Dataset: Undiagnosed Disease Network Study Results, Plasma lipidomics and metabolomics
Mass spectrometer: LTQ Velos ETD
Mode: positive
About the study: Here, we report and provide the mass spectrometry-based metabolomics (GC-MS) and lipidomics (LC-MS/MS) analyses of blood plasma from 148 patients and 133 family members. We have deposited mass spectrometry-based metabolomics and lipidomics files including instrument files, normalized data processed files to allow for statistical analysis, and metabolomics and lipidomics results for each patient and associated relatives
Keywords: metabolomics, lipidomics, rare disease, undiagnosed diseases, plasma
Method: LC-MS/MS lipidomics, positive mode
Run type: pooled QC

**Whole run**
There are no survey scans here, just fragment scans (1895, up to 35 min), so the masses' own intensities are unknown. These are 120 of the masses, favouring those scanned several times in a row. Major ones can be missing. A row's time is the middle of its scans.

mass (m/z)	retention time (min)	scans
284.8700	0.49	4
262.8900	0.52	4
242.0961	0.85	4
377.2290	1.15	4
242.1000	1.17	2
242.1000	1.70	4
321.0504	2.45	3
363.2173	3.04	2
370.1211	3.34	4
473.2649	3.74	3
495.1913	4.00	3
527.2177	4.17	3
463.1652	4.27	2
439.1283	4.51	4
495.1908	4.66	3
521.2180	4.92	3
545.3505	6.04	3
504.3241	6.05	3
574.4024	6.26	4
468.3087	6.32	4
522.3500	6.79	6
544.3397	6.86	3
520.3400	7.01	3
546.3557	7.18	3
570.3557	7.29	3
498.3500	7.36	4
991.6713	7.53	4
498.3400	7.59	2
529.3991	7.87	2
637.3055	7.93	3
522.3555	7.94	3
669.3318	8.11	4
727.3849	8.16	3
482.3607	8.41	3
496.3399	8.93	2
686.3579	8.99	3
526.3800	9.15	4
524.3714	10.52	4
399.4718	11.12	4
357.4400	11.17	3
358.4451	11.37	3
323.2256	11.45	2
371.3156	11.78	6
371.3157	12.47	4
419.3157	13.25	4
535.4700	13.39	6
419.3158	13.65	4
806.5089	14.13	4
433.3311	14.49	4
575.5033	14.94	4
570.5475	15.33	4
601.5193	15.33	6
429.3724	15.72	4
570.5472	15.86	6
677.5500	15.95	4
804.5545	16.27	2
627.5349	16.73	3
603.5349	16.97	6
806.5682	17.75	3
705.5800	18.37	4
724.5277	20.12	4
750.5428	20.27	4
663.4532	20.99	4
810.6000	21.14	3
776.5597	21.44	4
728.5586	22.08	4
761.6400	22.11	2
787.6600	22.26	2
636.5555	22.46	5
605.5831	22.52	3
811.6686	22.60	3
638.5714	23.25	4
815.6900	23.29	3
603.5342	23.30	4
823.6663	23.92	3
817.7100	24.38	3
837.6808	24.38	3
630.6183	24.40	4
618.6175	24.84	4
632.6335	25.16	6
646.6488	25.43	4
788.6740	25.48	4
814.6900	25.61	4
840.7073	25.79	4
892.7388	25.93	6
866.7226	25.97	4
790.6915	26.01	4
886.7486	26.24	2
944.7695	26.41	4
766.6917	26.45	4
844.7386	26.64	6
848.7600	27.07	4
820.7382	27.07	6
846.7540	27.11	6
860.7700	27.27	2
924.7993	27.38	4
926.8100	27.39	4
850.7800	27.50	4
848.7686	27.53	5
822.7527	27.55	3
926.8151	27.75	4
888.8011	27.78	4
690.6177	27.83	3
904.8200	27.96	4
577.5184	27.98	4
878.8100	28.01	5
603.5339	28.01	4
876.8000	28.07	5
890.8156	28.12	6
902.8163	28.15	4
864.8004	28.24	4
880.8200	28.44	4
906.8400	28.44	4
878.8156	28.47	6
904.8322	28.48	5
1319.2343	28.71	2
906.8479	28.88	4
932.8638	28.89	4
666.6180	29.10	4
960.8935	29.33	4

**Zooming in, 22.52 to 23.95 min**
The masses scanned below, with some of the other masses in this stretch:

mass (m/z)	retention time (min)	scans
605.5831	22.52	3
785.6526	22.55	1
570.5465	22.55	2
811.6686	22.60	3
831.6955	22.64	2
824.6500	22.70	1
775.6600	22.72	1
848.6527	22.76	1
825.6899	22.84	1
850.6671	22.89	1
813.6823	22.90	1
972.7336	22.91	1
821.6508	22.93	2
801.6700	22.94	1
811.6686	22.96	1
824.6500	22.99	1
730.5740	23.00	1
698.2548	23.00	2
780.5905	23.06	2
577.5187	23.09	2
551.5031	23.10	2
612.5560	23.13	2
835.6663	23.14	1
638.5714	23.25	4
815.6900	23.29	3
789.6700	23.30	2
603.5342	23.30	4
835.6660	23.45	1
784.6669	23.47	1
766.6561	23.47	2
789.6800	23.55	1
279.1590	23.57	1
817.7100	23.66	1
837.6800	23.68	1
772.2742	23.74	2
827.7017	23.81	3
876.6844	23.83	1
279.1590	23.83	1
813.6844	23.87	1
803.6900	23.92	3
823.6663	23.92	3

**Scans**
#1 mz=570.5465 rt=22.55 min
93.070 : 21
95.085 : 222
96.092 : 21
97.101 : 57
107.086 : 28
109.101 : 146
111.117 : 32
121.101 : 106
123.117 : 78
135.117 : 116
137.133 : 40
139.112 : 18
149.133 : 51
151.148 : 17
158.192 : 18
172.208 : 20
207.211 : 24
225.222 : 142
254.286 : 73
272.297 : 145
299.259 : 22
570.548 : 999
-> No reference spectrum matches. No formula scored well. Low-mass fragments fit 151.148 C11H19+, 149.133 C11H17+, 139.112 C9H15O+, 137.133 C10H17+, 135.117 C10H15+, 123.117 C9H15+, 121.101 C9H13+, 111.117 C8H15+, 109.101 C8H13+, 107.086 C8H11+, 97.101 C7H13+, 95.085 C7H11+, 93.070 C7H9+.

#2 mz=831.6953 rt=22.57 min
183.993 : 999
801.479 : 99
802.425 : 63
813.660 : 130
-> Ion C47H96N2O7P+, likely [M+H]+ of C47H95N2O7P; structure open. A better scan would help confirm this. (p = 0.77).
Peaks:
- 183.993 C7H5O4P+•

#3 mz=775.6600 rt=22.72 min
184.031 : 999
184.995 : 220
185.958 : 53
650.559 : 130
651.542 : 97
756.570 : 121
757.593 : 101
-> A weak lead: PE-Cer 42:1;O2, C44H89N2O6P, [M+H]+. What was isolated is the M+2 isotope of that ion. (p = 0.57)

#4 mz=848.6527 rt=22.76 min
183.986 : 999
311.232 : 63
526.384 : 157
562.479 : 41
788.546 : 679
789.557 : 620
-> Ion formula probably C50H91NO7P+. A better scan would help confirm this. Some main peaks are unassigned, so the spectrum may be mixed.

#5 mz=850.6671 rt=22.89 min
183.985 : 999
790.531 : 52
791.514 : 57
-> Ion formula probably C50H93NO7P+. A better scan would help confirm this. Some main peaks are unassigned, so the spectrum may be mixed.

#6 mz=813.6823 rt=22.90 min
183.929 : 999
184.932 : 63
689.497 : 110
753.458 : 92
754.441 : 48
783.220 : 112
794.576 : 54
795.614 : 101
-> Ion formula probably C47H94N2O6P+. A better scan would help confirm this. Some main peaks are unassigned, so the spectrum may be mixed.

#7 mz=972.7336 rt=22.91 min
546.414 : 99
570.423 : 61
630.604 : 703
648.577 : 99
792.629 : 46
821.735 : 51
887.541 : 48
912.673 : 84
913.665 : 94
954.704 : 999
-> Likely the lipid Hex2Cer 42:2;O2 (C54H101NO13, [M+H]+). A better scan would help confirm this. (p = 0.75).
Peaks:
- 570.423 C28H60NO10+
- 630.604 C38H80NO5+
- 648.577 C37H78NO7+
- 913.665 C51H93O13+ (loss of C3H9N)
- 954.704 C54H98O13+•

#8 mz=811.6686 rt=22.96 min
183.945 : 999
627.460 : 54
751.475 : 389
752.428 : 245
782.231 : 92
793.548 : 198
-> Ion formula probably C47H92N2O6P+. A better scan would help confirm this. Some main peaks are unassigned, so the spectrum may be mixed.

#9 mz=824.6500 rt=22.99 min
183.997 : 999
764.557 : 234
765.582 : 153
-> Ion formula probably C48H91NO7P+. A better scan would help confirm this. Some main peaks are unassigned, so the spectrum may be mixed.

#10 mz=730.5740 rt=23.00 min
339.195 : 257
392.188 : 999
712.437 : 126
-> Ion formula C41H81NO7P+; adduct and structure open. A better scan would help confirm this.

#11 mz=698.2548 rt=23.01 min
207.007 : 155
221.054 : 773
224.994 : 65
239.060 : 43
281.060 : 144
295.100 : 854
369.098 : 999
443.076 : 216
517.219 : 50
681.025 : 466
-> Likely siloxane background ion. A better scan would help confirm this. (p = 0.93)

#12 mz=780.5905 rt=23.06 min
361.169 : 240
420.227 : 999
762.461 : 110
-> Ion formula C45H83NO7P+; adduct and structure open. (p = 0.96) Class: Glycerophospholipids. A better scan would help confirm this.

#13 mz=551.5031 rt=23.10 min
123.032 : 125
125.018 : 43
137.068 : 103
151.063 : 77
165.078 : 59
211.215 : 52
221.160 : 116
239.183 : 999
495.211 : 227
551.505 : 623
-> Ion formula C35H67O4+; adduct and structure open. A better scan would help confirm this. Some main peaks are unassigned, so the spectrum may be mixed.

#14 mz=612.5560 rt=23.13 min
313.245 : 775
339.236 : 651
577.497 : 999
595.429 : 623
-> Ion formula probably C37H74NO5+. A better scan would help confirm this. Some main peaks are unassigned, so the spectrum may be mixed.

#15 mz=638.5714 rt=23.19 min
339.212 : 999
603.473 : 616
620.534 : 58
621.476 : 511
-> Ion formula probably C39H76NO5+. A better scan would help confirm this. Some main peaks are unassigned, so the spectrum may be mixed.

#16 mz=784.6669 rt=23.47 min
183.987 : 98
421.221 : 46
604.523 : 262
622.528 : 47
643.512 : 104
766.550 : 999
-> Ion formula C46H90NO8+; adduct and structure open. A better scan would help confirm this. Some main peaks are unassigned, so the spectrum may be mixed.

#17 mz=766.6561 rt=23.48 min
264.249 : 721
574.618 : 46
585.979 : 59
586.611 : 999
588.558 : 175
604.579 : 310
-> Ion formula C46H88NO7+; adduct and structure open. A better scan would help confirm this.

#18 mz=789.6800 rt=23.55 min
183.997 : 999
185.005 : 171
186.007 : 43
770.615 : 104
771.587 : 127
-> Ion formula probably C45H94N2O6P+. A better scan would help confirm this. Some main peaks are unassigned, so the spectrum may be mixed.

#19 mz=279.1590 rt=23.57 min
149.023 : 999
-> Ion C16H23O4+, likely [M+H]+ of C16H22O4; structure open. (p = 0.81). Class: Benzene and substituted derivatives.
Peaks:
- 149.023 C8H5O3+
Candidates for C16H22O4 [M+H]+, with the chance of each:
- Dibutyl phthalate, CCCCOC(=O)c1ccccc1C(=O)OCCCC: 0.27
- Diisobutyl phthalate, CC(C)COC(=O)c1ccccc1C(=O)OCC(C)C: 0.06
- Octyl hydrogen phthalate, CCCCCCCCOC(=O)c1ccccc1C(=O)O: 0.05
- not listed: 0.62

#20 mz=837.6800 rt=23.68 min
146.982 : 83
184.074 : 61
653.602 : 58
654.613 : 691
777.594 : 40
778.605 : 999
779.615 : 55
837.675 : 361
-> Likely the lipid SM 42:1;O2 (C47H95N2O6P, [M+Na]+). (p = 0.79).
Peaks:
- 146.982 C2H5NaO4P+
- 778.605 C44H86NNaO6P+ (loss of C3H9N)
- 837.675 C47H95N2NaO6P+ precursor

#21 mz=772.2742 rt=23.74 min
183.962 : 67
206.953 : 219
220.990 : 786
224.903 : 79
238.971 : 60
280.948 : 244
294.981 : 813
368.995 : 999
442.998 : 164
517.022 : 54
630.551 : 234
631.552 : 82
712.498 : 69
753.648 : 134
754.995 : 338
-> Likely siloxane background ion. A better scan would help confirm this. (p = 0.93)

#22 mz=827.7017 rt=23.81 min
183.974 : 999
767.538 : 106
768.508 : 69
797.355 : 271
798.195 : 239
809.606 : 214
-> Ion formula probably C48H96N2O6P+. A better scan would help confirm this.

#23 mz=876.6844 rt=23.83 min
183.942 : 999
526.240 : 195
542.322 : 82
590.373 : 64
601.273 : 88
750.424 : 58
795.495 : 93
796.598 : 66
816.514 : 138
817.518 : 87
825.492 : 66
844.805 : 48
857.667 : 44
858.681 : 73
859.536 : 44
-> Ion formula probably C52H95NO7P+. A better scan would help confirm this. Some main peaks are unassigned, so the spectrum may be mixed.

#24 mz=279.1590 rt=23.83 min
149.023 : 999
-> Ion C16H23O4+, likely [M+H]+ of C16H22O4; structure open. (p = 0.80). Class: Benzene and substituted derivatives.
Peaks:
- 149.023 C8H5O3+
Candidates for C16H22O4 [M+H]+, with the chance of each:
- Dibutyl phthalate, CCCCOC(=O)c1ccccc1C(=O)OCCCC: 0.27
- Diisobutyl phthalate, CC(C)COC(=O)c1ccccc1C(=O)OCC(C)C: 0.07
- Octyl hydrogen phthalate, CCCCCCCCOC(=O)c1ccccc1C(=O)O: 0.06
- not listed: 0.60

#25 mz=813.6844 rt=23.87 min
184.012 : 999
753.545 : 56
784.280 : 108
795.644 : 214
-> Ion formula probably C47H94N2O6P+. A better scan would help confirm this.

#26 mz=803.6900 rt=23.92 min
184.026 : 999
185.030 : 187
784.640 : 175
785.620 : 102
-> Ion formula probably C46H94N2O6P+. What was isolated is the M+2 isotope of that ion.

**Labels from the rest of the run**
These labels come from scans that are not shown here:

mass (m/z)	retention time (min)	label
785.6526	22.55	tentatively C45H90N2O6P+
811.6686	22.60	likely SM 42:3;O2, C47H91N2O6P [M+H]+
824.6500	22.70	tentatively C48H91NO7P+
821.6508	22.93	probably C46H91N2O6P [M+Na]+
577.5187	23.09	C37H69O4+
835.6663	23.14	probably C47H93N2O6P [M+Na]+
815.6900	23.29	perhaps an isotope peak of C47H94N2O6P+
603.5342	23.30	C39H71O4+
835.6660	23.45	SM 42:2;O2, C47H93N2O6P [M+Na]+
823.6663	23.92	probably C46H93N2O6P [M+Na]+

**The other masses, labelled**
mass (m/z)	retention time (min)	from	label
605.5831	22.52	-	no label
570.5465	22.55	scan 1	no label
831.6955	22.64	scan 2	probably C47H95N2O7P [M+H]+
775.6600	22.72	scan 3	perhaps an isotope peak of C44H90N2O6P+
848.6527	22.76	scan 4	tentatively C50H91NO7P+ (the spectrum may be mixed)
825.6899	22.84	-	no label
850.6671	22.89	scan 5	tentatively C50H93NO7P+ (the spectrum may be mixed)
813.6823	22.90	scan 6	tentatively C47H94N2O6P+ (the spectrum may be mixed)
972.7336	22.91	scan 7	likely Hex2Cer 42:2;O2, C54H101NO13 [M+H]+
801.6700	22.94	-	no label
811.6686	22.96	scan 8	tentatively C47H92N2O6P+ (the spectrum may be mixed)
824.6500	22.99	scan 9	tentatively C48H91NO7P+ (the spectrum may be mixed)
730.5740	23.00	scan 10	probably C41H81NO7P+
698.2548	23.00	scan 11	probably a siloxane background ion
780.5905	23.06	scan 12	probably C45H83NO7P+
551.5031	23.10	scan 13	probably C35H67O4+ (the spectrum may be mixed)
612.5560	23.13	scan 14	tentatively C37H74NO5+ (the spectrum may be mixed)
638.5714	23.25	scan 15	tentatively C39H76NO5+ (the spectrum may be mixed)
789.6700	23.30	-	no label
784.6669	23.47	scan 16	probably C46H90NO8+ (the spectrum may be mixed)
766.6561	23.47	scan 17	probably C46H88NO7+
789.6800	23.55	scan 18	tentatively C45H94N2O6P+ (the spectrum may be mixed)
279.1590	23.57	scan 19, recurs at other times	probably C16H22O4 [M+H]+ (perhaps background, or a peak's tail)
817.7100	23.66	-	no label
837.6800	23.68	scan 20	likely SM 42:1;O2, C47H95N2O6P [M+Na]+
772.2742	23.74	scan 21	probably a siloxane background ion
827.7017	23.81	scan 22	tentatively C48H96N2O6P+
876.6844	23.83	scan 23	tentatively C52H95NO7P+ (the spectrum may be mixed)
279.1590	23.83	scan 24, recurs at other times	probably C16H22O4 [M+H]+ (perhaps background, or a peak's tail)
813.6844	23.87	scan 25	tentatively C47H94N2O6P+
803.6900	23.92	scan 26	perhaps an isotope peak of C46H94N2O6P+